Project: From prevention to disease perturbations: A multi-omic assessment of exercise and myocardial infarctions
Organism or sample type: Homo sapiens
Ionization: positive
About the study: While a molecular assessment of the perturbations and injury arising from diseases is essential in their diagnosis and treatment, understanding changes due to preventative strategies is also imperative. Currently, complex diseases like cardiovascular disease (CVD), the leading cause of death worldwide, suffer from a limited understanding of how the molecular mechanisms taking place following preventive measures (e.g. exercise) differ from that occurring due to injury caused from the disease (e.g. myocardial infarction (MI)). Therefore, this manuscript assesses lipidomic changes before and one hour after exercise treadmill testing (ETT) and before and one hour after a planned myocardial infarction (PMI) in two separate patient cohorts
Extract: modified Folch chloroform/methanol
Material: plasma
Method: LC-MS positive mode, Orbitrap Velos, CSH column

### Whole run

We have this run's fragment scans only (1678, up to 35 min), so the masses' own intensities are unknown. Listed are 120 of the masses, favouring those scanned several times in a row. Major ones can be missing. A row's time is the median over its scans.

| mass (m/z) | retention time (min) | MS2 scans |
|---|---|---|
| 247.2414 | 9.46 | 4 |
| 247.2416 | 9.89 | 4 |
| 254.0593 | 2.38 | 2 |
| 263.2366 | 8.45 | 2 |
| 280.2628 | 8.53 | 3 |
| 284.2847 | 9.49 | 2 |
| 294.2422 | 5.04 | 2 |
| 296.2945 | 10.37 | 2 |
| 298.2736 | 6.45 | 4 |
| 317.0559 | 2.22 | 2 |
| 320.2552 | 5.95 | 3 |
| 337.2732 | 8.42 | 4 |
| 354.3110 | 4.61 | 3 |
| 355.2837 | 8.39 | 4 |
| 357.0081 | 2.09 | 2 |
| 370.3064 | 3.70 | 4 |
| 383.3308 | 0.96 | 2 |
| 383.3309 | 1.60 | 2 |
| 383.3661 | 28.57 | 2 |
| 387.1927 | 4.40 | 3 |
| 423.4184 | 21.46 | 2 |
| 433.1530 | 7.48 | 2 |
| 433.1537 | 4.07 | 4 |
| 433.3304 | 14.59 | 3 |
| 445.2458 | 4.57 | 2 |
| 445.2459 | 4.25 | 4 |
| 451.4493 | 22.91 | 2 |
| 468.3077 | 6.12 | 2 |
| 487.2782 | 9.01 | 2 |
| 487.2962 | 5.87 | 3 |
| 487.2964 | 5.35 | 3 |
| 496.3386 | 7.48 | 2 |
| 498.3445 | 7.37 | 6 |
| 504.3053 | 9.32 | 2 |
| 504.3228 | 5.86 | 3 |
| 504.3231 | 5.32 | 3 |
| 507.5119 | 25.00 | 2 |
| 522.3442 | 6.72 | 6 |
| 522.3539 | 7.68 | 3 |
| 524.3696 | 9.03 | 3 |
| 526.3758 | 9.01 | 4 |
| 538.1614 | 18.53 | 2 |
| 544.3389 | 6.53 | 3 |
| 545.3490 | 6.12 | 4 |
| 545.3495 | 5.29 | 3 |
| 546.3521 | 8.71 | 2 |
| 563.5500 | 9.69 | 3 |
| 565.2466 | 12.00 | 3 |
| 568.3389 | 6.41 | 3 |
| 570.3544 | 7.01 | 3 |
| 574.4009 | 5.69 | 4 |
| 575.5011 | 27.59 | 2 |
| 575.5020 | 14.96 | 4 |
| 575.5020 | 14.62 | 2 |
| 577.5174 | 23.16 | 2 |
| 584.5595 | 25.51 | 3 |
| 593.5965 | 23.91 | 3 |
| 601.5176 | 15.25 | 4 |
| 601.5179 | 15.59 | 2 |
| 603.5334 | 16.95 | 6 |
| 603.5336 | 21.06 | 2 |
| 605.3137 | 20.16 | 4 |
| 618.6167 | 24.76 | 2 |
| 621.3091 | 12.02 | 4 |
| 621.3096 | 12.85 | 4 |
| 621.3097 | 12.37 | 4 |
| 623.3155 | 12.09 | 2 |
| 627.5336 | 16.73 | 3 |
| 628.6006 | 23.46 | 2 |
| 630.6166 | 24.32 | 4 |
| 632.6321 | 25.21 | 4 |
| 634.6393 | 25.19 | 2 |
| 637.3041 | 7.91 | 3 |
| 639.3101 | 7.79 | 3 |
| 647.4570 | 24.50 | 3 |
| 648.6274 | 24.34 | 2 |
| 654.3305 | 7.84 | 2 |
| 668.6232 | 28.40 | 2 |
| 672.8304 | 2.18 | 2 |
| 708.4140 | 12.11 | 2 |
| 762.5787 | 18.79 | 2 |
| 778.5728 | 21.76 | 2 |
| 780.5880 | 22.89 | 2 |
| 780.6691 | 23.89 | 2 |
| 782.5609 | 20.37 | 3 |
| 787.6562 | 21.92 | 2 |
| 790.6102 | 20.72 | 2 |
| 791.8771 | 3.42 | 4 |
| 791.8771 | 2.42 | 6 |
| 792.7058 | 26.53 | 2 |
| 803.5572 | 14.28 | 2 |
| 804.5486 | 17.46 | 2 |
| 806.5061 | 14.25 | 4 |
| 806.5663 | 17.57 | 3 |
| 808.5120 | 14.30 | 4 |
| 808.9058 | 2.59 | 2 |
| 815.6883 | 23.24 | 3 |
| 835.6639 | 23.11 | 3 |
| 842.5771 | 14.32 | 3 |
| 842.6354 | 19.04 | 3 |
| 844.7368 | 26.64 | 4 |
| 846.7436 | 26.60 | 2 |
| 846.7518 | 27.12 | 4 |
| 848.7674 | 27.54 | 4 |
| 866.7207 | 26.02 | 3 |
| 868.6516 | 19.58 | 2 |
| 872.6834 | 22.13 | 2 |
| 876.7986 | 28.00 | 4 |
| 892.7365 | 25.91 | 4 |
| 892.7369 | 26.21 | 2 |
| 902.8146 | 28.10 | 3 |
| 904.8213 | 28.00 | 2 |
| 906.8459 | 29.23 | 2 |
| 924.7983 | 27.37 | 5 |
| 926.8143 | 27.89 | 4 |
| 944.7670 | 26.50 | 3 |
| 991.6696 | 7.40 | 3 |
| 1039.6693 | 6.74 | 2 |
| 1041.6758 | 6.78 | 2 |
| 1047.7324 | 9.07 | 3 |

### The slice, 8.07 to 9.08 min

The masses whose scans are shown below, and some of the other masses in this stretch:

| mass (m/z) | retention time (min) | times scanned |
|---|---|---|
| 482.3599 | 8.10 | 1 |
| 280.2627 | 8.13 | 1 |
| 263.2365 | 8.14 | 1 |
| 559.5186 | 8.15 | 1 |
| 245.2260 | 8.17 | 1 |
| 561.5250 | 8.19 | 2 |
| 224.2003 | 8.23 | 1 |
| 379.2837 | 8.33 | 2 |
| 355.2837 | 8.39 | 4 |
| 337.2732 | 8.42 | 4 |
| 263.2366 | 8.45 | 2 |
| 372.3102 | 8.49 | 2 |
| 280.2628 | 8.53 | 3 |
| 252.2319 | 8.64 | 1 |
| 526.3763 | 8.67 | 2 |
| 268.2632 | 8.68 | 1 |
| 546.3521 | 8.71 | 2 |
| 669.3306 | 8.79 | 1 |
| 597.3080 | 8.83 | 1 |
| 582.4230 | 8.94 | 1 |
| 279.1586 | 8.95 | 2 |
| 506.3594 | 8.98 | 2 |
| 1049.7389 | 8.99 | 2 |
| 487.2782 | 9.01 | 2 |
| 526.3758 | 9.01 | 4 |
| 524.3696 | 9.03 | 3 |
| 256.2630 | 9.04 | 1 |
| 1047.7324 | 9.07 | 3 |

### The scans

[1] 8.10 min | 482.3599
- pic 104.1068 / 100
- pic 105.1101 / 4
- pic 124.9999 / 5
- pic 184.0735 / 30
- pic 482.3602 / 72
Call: Likely the lipid LPC O-16:0 (C24H52NO6P, [M+H]+). A better scan would help confirm this. (p = 0.85).
Assigned peaks:
  m/z 104.1068 C5H14NO+
  m/z 124.9999 C2H6O4P+
  m/z 184.0735 C5H15NO4P+
  m/z 482.3602 C24H53NO6P+ precursor

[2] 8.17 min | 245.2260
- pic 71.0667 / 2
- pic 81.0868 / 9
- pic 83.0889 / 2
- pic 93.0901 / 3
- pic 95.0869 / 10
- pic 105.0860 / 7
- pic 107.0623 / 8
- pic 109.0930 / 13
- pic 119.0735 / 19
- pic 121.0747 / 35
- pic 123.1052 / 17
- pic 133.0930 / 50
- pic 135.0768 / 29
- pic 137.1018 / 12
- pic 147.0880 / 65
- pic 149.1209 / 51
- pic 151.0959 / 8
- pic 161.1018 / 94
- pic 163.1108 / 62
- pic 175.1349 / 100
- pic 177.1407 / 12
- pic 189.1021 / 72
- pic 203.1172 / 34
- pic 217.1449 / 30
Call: Ion formula C18H29+; adduct and structure open. Another ion of the same compound would help confirm this. Much of the strong signal is not assigned to this ion.

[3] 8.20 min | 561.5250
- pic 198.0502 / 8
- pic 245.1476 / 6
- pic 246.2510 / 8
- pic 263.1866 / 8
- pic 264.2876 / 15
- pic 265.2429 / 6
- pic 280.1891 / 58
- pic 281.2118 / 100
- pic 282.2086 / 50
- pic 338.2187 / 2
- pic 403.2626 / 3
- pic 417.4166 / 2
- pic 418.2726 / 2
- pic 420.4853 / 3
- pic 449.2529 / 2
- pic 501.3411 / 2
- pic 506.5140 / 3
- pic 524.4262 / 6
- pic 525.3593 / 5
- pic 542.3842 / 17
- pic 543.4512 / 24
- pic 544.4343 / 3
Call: Best ion formula, uncertain: C36H67N2O2+. What was isolated is the M+2 isotope of that ion.

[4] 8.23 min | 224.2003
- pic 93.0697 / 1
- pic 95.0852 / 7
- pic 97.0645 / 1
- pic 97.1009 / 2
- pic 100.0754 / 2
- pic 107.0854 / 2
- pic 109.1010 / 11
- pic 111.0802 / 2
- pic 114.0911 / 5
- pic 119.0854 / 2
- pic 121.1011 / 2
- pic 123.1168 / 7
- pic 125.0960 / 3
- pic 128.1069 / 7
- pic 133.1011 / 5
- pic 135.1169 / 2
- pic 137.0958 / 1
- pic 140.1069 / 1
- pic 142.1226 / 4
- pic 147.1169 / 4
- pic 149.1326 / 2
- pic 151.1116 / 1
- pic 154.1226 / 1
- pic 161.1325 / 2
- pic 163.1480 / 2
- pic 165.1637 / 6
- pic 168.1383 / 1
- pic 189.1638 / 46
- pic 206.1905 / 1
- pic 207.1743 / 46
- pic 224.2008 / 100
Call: A weak lead: FA 14:2 amide, C14H25NO, [M+H]+. (p = 0.72).
Assigned peaks:
  m/z 95.0852 C7H11+
  m/z 97.1009 C7H13+
  m/z 107.0854 C8H11+
  m/z 109.1010 C8H13+
  m/z 111.0802 C7H11O+
  m/z 114.0911 C6H12NO+
  m/z 119.0854 C9H11+
  m/z 121.1011 C9H13+
  m/z 123.1168 C9H15+
  m/z 125.0960 C8H13O+ (C6H13N lost)
  m/z 128.1069 C7H14NO+ (C7H12 lost)
  m/z 142.1226 C8H16NO+ (C6H10 lost)
  m/z 147.1169 C11H15+
  m/z 149.1326 C11H17+ (C3H9NO lost)
  m/z 161.1325 C12H17+
  m/z 163.1480 C12H19+ (C2H7NO lost)
  m/z 165.1637 C12H21+ (C2H5NO lost)
  m/z 189.1638 C14H21+ (H2O + NH3 lost)
  m/z 207.1743 C14H23O+ (NH3 lost)
  m/z 224.2008 C14H26NO+ precursor

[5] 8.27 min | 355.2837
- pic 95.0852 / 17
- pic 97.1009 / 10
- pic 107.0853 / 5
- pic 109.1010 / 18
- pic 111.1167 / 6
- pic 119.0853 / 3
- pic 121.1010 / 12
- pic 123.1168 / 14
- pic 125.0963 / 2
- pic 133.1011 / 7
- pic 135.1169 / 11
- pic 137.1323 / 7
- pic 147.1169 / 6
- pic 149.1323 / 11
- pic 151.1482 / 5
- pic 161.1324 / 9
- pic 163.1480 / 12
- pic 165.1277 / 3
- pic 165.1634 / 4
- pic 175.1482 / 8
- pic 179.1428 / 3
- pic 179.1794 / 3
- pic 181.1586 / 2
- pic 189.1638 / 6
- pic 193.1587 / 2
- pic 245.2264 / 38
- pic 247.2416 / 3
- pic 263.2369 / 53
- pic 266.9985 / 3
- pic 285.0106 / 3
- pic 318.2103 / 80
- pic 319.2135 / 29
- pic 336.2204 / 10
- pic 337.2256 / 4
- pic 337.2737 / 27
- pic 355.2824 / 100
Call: Ion formula C21H39O4+; adduct and structure open. (p = 1.00).
Assigned peaks:
  m/z 95.0852 C7H11+
  m/z 97.1009 C7H13+
  m/z 107.0853 C8H11+
  m/z 109.1010 C8H13+
  m/z 111.1167 C8H15+
  m/z 119.0853 C9H11+
  m/z 121.1010 C9H13+
  m/z 123.1168 C9H15+
  m/z 133.1011 C10H13+
  m/z 135.1169 C10H15+
  m/z 137.1323 C10H17+
  m/z 147.1169 C11H15+
  m/z 149.1323 C11H17+
  m/z 151.1482 C11H19+
  m/z 161.1324 C12H17+
  m/z 163.1480 C12H19+
  m/z 165.1634 C12H21+
  m/z 175.1482 C13H19+
  m/z 189.1638 C14H21+
  m/z 245.2264 C18H29+
  m/z 263.2369 C18H31O+ (C3H8O3 lost)
  m/z 337.2737 C21H37O3+ (H2O lost)
  m/z 355.2824 C21H39O4+ precursor

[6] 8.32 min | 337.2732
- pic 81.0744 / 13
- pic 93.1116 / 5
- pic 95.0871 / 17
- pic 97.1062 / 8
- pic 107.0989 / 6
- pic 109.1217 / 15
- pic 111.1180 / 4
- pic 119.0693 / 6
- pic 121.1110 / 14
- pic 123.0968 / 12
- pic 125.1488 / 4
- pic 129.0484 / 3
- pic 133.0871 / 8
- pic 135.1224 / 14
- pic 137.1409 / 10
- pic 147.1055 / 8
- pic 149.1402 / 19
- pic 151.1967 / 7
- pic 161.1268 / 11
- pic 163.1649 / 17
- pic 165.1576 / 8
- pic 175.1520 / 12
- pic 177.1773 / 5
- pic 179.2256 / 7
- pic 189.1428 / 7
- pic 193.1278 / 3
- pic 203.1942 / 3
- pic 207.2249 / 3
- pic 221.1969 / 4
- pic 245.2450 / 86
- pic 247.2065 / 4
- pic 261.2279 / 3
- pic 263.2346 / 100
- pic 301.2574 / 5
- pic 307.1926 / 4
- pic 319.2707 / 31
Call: Best ion formula, uncertain: C21H37O3+. Much of the strong signal is not assigned to this ion.

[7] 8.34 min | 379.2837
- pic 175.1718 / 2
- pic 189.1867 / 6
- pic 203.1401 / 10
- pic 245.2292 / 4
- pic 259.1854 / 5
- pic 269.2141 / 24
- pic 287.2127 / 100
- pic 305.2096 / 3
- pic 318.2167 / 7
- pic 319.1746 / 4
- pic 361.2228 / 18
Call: Ion formula C23H39O4+; adduct and structure open. A better scan would help confirm this. Much of the strong signal is not assigned to this ion.

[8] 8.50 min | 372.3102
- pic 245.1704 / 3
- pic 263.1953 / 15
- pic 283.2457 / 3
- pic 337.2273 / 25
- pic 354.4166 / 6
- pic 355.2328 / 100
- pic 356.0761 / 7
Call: Best ion formula, uncertain: C21H42NO4+. Much of the strong signal is not assigned to this ion.

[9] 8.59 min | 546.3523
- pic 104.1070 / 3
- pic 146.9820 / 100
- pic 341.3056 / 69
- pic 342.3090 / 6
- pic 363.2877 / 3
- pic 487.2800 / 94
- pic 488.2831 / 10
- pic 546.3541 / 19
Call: A weak lead: LPC 18:0, C26H54NO7P, [M+Na]+. (p = 0.52).
Assigned peaks:
  m/z 146.9820 C2H5NaO4P+
  m/z 341.3056 C21H41O3+
  m/z 487.2800 C23H45NaO7P+ (C3H9N lost)
  m/z 546.3541 C26H54NNaO7P+ precursor

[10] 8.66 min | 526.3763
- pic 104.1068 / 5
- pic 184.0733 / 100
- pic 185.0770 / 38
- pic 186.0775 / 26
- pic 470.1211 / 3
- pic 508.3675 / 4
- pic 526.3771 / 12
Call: Ion formula C26H55NO7P+; adduct and structure open. What was isolated is the M+2 isotope of that ion. (p = 0.91)

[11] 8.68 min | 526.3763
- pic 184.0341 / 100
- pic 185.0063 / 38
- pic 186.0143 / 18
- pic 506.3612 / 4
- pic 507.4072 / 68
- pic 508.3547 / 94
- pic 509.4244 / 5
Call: Best ion formula, uncertain: C26H55NO7P+. What was isolated is the M+2 isotope of that ion.

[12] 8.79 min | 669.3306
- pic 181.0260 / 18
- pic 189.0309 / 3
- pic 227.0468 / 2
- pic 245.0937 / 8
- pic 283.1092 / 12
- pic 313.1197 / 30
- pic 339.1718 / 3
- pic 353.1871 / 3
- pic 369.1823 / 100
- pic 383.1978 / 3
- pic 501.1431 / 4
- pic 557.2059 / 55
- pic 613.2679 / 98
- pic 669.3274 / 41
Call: Tentative formulas, best first: C41H46N2NaO5+, score 0.12. Neutral losses: C4H8 to 613.2679.

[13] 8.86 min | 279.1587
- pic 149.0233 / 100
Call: Likely formula C16H22O4 ([M+H]+, ion C16H23O4+). (p = 0.99).
Assigned peaks:
  m/z 149.0233 C8H5O3+

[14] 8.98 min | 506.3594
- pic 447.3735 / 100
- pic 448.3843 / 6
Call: Ion formula C26H53NO6P+; adduct and structure open. A better scan would help confirm this.

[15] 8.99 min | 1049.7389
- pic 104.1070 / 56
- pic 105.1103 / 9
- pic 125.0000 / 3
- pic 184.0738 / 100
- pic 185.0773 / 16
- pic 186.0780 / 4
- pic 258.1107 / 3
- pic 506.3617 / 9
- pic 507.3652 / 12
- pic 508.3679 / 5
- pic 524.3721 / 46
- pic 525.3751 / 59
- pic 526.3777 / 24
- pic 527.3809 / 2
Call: Best ion formula, uncertain: C52H109N2O14P2+. What was isolated is the M+2 isotope of that ion. (p = 0.85)

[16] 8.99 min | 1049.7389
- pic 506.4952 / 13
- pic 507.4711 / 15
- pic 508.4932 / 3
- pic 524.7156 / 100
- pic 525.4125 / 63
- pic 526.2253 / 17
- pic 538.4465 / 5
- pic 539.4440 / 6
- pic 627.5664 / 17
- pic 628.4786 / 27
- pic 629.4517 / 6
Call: Best ion formula, uncertain: C52H109N2O14P2+. What was isolated is the M+2 isotope of that ion.

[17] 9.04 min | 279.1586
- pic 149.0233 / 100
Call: Likely formula C16H22O4 ([M+H]+, ion C16H23O4+). (p = 0.99). Class: Benzene and substituted derivatives.
Assigned peaks:
  m/z 149.0233 C8H5O3+

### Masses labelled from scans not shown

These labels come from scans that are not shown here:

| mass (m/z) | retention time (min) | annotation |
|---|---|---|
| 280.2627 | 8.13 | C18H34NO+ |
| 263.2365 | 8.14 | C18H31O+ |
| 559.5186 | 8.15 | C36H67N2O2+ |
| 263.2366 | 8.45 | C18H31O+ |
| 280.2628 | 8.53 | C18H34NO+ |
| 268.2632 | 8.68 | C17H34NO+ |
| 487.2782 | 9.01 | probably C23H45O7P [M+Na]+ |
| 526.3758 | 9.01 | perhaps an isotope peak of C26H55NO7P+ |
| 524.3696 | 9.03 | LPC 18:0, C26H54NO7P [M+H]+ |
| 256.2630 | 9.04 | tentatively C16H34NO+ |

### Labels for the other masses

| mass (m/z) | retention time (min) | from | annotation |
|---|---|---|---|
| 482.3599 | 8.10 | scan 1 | likely LPC O-16:0, C24H52NO6P [M+H]+ |
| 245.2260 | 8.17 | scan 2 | probably C18H29+ (the spectrum may be mixed) |
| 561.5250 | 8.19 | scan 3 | perhaps an isotope peak of C36H67N2O2+ |
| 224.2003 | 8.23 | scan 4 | tentatively FA 14:2 amide, C14H25NO [M+H]+ |
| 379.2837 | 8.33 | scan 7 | probably C23H39O4+ (the spectrum may be mixed) |
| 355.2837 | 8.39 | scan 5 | C21H39O4+ |
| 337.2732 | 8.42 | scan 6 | tentatively C21H37O3+ (the spectrum may be mixed) |
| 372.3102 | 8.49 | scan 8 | tentatively C21H42NO4+ (the spectrum may be mixed) |
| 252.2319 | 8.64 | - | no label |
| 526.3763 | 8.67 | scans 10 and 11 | perhaps an isotope peak of C26H55NO7P+ |
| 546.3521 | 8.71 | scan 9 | tentatively LPC 18:0, C26H54NO7P [M+Na]+ |
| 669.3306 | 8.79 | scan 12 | no label |
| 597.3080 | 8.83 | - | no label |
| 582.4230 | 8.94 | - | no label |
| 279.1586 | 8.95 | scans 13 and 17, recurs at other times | probably C16H22O4 [M+H]+ (perhaps background, or a peak's tail) |
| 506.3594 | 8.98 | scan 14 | probably C26H53NO6P+ |
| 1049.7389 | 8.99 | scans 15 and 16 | perhaps an isotope peak of C52H109N2O14P2+ |
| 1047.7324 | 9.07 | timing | probably [2M+H]+ of the molecule that gives 524.3696 (LPC 18:0) |

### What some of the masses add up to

- At 9.03 min, 2 masses probably come from one molecule, LPC 18:0 (C26H54NO7P): 524.3696 [M+H]+ and 1047.7324 [2M+H]+.